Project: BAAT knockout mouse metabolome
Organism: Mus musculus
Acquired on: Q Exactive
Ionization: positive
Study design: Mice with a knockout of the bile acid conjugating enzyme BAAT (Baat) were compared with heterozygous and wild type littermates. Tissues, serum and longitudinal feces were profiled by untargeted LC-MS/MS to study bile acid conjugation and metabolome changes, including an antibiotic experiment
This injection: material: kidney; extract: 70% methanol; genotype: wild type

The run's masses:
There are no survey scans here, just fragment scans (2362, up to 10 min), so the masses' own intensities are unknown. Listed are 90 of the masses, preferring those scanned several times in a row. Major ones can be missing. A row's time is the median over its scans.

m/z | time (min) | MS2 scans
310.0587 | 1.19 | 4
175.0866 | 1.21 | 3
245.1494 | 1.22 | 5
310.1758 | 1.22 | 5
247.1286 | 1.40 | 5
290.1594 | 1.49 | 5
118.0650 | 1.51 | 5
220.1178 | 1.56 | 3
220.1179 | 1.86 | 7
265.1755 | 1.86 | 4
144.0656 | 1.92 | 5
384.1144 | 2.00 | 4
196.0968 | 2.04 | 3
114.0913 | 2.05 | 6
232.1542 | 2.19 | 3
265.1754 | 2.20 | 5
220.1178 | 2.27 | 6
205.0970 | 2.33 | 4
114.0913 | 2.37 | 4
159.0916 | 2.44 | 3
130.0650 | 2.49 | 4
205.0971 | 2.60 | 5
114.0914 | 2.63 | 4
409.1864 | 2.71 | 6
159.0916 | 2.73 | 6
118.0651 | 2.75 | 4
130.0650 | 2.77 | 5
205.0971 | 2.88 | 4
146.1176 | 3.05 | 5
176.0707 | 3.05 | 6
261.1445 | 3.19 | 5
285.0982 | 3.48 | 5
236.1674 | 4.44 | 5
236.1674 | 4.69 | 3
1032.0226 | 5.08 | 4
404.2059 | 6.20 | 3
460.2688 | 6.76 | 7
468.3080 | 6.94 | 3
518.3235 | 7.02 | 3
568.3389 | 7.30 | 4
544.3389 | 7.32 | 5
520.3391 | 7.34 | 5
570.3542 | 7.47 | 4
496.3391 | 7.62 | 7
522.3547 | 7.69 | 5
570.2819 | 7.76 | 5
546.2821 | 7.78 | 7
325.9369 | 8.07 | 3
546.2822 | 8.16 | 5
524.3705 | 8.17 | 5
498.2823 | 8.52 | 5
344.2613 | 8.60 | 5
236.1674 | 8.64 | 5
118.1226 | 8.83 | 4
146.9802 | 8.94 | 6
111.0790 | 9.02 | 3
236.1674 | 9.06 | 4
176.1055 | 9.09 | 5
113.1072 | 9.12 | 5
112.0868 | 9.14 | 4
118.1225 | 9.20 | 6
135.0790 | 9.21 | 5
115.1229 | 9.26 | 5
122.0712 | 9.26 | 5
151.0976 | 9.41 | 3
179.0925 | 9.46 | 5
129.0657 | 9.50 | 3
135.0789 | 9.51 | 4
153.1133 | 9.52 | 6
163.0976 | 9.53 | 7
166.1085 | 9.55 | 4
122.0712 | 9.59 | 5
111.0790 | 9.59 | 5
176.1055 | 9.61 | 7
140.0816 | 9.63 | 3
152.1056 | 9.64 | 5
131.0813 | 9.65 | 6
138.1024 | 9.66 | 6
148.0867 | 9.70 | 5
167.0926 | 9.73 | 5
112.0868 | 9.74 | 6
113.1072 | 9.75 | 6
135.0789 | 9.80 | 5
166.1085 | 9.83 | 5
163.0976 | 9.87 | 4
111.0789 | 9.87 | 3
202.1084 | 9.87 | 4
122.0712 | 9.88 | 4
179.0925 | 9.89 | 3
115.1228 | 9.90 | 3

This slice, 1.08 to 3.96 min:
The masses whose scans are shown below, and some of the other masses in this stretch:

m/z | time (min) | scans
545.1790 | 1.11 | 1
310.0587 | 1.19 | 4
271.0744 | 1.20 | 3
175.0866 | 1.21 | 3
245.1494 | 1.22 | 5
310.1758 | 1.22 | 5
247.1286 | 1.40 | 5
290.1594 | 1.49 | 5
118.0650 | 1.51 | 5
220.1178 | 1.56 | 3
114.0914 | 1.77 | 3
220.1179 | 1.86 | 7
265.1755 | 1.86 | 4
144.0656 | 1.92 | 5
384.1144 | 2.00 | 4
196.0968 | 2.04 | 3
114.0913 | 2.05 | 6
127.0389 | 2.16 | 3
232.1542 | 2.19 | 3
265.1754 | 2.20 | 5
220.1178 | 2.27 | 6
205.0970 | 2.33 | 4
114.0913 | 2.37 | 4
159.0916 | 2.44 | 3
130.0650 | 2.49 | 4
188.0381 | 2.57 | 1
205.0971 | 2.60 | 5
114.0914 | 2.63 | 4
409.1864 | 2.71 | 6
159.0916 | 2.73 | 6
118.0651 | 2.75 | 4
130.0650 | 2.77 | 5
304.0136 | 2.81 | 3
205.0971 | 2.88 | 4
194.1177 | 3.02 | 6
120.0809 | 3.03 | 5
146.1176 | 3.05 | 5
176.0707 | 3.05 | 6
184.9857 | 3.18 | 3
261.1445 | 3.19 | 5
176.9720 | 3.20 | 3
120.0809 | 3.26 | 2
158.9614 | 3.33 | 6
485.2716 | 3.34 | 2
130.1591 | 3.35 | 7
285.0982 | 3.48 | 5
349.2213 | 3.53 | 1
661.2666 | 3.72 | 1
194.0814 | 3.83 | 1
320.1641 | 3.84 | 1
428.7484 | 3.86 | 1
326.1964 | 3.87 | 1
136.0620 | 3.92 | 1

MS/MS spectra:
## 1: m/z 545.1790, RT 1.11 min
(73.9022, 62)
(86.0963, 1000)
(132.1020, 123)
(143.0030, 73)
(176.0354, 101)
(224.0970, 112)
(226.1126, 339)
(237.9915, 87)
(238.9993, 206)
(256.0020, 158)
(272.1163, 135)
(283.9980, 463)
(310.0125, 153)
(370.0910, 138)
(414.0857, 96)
Small ions: 132.1020 C6H14NO2+, 86.0963 C5H12N+. Possible markers: 86.0963 (leucine or isoleucine immonium).

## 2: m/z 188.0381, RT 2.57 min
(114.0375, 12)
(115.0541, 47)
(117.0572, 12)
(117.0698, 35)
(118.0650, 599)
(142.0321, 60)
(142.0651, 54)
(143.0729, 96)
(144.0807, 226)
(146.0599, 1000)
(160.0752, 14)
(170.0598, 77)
Probably not a sample metabolite as such: calcium adduct ion, CaC9H10NO+.

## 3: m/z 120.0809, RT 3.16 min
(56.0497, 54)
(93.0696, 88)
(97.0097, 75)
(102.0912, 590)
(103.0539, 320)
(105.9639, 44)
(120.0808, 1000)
Ion formula C8H10N+; adduct and structure open. This scan alone may not settle the call.

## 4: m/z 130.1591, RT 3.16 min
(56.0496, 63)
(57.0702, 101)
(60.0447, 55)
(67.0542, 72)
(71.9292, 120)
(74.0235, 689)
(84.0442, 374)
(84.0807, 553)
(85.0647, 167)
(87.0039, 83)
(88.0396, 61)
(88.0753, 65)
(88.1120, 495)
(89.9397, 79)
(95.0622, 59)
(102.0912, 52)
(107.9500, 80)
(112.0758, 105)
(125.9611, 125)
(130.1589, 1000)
Ion formula probably C8H20N+.

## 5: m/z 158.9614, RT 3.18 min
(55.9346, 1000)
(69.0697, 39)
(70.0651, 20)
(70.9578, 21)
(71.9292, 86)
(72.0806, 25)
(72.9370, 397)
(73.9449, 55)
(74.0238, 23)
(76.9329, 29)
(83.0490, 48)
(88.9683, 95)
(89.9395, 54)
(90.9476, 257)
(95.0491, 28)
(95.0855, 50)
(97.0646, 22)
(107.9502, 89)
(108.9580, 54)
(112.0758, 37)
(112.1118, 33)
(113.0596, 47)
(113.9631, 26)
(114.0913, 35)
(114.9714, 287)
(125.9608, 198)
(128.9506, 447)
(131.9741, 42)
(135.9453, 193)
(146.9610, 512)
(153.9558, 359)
Reads as salt cluster ion.

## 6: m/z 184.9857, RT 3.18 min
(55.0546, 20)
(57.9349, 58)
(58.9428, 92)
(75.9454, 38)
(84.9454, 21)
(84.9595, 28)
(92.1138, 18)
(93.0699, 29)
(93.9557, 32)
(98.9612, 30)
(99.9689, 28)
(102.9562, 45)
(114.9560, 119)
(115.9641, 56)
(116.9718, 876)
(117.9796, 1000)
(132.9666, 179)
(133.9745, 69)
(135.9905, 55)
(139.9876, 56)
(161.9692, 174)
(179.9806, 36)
Reads as inorganic or metal-containing ion.

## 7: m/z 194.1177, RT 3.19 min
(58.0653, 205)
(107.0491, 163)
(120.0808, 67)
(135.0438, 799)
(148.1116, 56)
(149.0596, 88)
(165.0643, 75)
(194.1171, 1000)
Tentatively (4-carboxyphenyl)methyl-trimethylazanium, C[N+](C)(C)Cc1ccc(C(=O)O)cc1 (C11H16NO2, [M]+).
Annotated peaks: m/z 194.1171 precursor; m/z 149.0596 C9H9O2+ loss of C2H7N; m/z 148.1116 C10H14N+ loss of CH2O2; m/z 135.0438 C8H7O2+ loss of C3H9N; m/z 120.0808 C8H10N+ loss of C3H6O2; m/z 107.0491 C7H7O+ loss of C4H9NO; m/z 58.0653 C3H8N+
Chance of each structure for C11H16NO2 [M]+: (4-carboxyphenyl)methyl-trimethylazanium, C[N+](C)(C)Cc1ccc(C(=O)O)cc1 0.56; (3-carboxyphenyl)methyl-trimethylazanium, C[N+](C)(C)Cc1cccc(C(=O)O)c1 0.06; not listed 0.38

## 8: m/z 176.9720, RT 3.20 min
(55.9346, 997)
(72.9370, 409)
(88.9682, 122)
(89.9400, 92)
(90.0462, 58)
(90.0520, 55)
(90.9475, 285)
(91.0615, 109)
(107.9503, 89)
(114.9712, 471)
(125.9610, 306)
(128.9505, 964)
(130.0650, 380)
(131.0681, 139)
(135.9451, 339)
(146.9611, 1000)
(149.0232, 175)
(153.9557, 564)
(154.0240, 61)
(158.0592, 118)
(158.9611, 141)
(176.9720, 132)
Reads as inorganic or metal-containing ion.

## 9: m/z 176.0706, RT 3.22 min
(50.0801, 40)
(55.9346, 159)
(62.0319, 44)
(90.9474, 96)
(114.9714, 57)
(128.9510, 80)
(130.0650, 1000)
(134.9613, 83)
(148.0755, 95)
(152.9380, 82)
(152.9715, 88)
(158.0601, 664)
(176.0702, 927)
C10H10NO2+; most likely C10H9NO2 as [M+H]+. No structure assigned. This scan alone may not settle the call.
Annotated peaks: m/z 176.0702 precursor; m/z 158.0601 C10H8NO+ loss of H2O; m/z 148.0755 C9H10NO+ loss of CO; m/z 130.0650 C9H8N+ loss of CH2O2

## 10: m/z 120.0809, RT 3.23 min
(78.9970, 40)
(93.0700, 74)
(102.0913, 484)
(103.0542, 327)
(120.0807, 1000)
Ion formula C8H10N+; adduct and structure open.

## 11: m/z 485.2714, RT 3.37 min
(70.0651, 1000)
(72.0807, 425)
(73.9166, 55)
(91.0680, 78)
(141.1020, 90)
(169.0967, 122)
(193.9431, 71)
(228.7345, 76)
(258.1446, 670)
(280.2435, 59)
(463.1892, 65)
C21H37N6O7+; most likely C21H36N6O7 as [M+H]+. No structure assigned.
Annotated peaks: m/z 258.1446 C11H20N3O4+; m/z 169.0967 C8H13N2O2+; m/z 141.1020 C7H13N2O+; m/z 72.0807 C4H10N+; m/z 70.0651 C4H8N+
Chance of each structure for C21H36N6O7 [M+H]+: CC(NC(=O)C(C)NC(=O)C1CCCN1C(=O)C(CCC(N)=O)NC(=O)C(N)C(C)C)C(=O)O (in silico) 0.18; not listed 0.82

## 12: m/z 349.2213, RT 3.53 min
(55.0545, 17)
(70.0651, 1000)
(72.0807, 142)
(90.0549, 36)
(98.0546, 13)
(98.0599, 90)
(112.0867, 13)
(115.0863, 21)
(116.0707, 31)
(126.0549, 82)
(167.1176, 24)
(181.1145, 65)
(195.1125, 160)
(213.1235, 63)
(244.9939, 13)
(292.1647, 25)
Small ions: 126.0549 C6H8NO2+, 98.0599 C5H8NO+, 72.0807 C4H10N+, 70.0651 C4H8N+. Possible markers: 70.0651 (proline immonium).

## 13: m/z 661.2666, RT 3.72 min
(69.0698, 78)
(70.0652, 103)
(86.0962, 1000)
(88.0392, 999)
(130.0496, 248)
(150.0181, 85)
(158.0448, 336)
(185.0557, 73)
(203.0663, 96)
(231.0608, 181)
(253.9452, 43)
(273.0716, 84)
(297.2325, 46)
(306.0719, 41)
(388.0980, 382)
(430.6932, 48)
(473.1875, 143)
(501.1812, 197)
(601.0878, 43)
C26H41N6O14+; most likely C26H40N6O14 as [M+H]+. No structure assigned. Class: Carboxylic acids and derivatives.
Annotated peaks: m/z 501.1812 C20H29N4O11+; m/z 388.0980 C14H18N3O10+; m/z 306.0719 C13H12N3O6+; m/z 297.2325 C20H29N2+; m/z 273.0716 C10H13N2O7+; m/z 231.0608 C8H11N2O6+; m/z 203.0663 C7H11N2O5+; m/z 185.0557 C7H9N2O4+; m/z 158.0448 C6H8NO4+; m/z 150.0181 C7H4NO3+; m/z 130.0496 C5H8NO3+; m/z 88.0392 C3H6NO2+; m/z 86.0962 C5H12N+; m/z 70.0652 C4H8N+; m/z 69.0698 C5H9+
Chance of each structure for C26H40N6O14 [M+H]+: CCC(C)C(NC(=O)C(CC(=O)O)NC(=O)C(CC(=O)O)NC(=O)C(CC(=O)O)NC(C)=O)C(=O)NC(C)C(=O)NC(C)C(=O)O (in silico) 0.20; not listed 0.80

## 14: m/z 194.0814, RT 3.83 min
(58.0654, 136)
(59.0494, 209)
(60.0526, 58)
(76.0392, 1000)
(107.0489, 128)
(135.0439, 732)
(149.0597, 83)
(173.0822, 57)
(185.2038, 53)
Likely Phenylacetylglycine, O=C(O)CNC(=O)Cc1ccccc1 (C10H11NO3, [M+H]+).
Annotated peaks: m/z 149.0597 C9H9O2+ loss of CH3NO; m/z 135.0439 C8H7O2+ loss of C2H5NO; m/z 107.0489 C7H7O+ loss of C3H5NO2; m/z 76.0392 C2H6NO2+; m/z 59.0494 C3H7O+; m/z 58.0654 C3H8N+
Chance of each structure for C10H11NO3 [M+H]+: Phenylacetylglycine, O=C(O)CNC(=O)Cc1ccccc1 0.85; not listed 0.15

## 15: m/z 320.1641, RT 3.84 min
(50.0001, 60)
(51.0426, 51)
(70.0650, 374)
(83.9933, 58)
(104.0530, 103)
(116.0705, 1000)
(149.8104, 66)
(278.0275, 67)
Ion formula probably C13H26N3O4S+. This scan alone may not settle the call.
Annotated peaks: m/z 116.0705 C5H10NO2+; m/z 104.0530 C4H10NS+; m/z 70.0650 C4H8N+

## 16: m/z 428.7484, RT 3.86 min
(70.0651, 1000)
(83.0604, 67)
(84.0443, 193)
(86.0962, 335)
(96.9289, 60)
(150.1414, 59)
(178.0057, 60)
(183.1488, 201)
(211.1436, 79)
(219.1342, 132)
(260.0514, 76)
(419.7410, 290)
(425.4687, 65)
Small ions: 86.0962 C5H12N+, 84.0443 C4H6NO+, 83.0604 C4H7N2+, 70.0651 C4H8N+. Possible markers: 86.0962 (leucine or isoleucine immonium), 84.0443 (glutamate or glutamine fragment), 70.0651 (proline immonium).

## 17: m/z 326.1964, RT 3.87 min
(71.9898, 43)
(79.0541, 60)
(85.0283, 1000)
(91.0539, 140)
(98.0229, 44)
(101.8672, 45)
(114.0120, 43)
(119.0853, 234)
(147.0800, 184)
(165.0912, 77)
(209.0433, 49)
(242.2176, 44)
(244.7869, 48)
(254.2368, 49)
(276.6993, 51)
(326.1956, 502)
Ion formula probably C17H28NO5+. Class: Fatty Acyls.
Annotated peaks: m/z 326.1956 precursor; m/z 165.0912 C10H13O2+; m/z 147.0800 C10H11O+; m/z 119.0853 C9H11+; m/z 98.0229 C4H4NO2+; m/z 91.0539 C7H7+; m/z 85.0283 C4H5O2+; m/z 79.0541 C6H7+

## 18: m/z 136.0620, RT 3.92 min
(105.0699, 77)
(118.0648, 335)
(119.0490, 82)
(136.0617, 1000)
Ion formula probably C5H6N5+.

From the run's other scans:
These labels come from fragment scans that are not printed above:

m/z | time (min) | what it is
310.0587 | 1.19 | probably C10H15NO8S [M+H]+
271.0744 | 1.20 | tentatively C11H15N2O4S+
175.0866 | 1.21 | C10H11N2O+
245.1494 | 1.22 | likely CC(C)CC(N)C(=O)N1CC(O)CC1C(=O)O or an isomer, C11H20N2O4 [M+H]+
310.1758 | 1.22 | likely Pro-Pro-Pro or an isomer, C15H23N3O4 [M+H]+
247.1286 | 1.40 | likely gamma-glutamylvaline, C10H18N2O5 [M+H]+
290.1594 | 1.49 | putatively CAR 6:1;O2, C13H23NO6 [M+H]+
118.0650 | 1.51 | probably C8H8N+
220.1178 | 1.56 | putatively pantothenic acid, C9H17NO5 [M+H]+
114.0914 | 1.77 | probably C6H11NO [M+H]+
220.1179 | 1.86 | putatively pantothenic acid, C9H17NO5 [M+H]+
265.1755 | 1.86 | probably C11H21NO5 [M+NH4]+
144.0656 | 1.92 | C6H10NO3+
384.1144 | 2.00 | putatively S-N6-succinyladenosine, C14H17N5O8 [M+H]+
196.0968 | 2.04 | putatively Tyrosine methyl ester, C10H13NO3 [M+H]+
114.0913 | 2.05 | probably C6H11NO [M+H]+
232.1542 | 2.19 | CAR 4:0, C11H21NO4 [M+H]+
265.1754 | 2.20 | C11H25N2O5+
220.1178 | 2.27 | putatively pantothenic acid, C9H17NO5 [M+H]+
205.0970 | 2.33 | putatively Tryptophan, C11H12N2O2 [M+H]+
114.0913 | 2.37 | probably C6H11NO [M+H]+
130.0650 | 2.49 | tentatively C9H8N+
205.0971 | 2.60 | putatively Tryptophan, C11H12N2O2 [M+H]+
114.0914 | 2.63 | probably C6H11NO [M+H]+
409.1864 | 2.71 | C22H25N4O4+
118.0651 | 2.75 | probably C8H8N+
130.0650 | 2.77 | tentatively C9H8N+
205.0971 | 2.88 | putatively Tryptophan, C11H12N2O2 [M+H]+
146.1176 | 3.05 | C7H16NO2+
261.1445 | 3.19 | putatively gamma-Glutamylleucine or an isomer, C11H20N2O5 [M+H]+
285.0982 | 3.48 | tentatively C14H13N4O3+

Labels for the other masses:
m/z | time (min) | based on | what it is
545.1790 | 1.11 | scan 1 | not assigned
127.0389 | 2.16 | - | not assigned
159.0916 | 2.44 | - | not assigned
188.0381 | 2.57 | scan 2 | probably a calcium adduct ion
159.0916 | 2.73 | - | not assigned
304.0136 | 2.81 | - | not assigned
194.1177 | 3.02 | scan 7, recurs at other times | tentatively (4-carboxyphenyl)methyl-trimethylazanium, C11H16NO2 [M]+, usually a lab contaminant (perhaps background, or a peak's tail)
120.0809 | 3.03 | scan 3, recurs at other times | probably C8H10N+ (perhaps background, or a peak's tail)
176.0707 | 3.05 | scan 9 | probably C10H9NO2 [M+H]+
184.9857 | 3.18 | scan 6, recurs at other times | probably an inorganic or metal-containing ion (perhaps background, or a peak's tail)
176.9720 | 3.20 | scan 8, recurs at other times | probably an inorganic or metal-containing ion (perhaps background, or a peak's tail)
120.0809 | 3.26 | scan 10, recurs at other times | probably C8H10N+ (perhaps background, or a peak's tail)
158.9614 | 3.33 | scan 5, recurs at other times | probably a salt cluster ion (perhaps background, or a peak's tail)
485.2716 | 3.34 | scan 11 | probably C21H36N6O7 [M+H]+
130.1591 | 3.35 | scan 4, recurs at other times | tentatively C8H20N+ (perhaps background, or a peak's tail)
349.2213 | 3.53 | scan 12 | not assigned
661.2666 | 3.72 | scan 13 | probably C26H40N6O14 [M+H]+
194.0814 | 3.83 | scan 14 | likely Phenylacetylglycine, C10H11NO3 [M+H]+
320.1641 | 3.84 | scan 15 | tentatively C13H26N3O4S+
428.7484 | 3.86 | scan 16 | not assigned
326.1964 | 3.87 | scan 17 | tentatively C17H28NO5+
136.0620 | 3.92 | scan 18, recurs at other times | tentatively C5H6N5+ (perhaps background, or a peak's tail)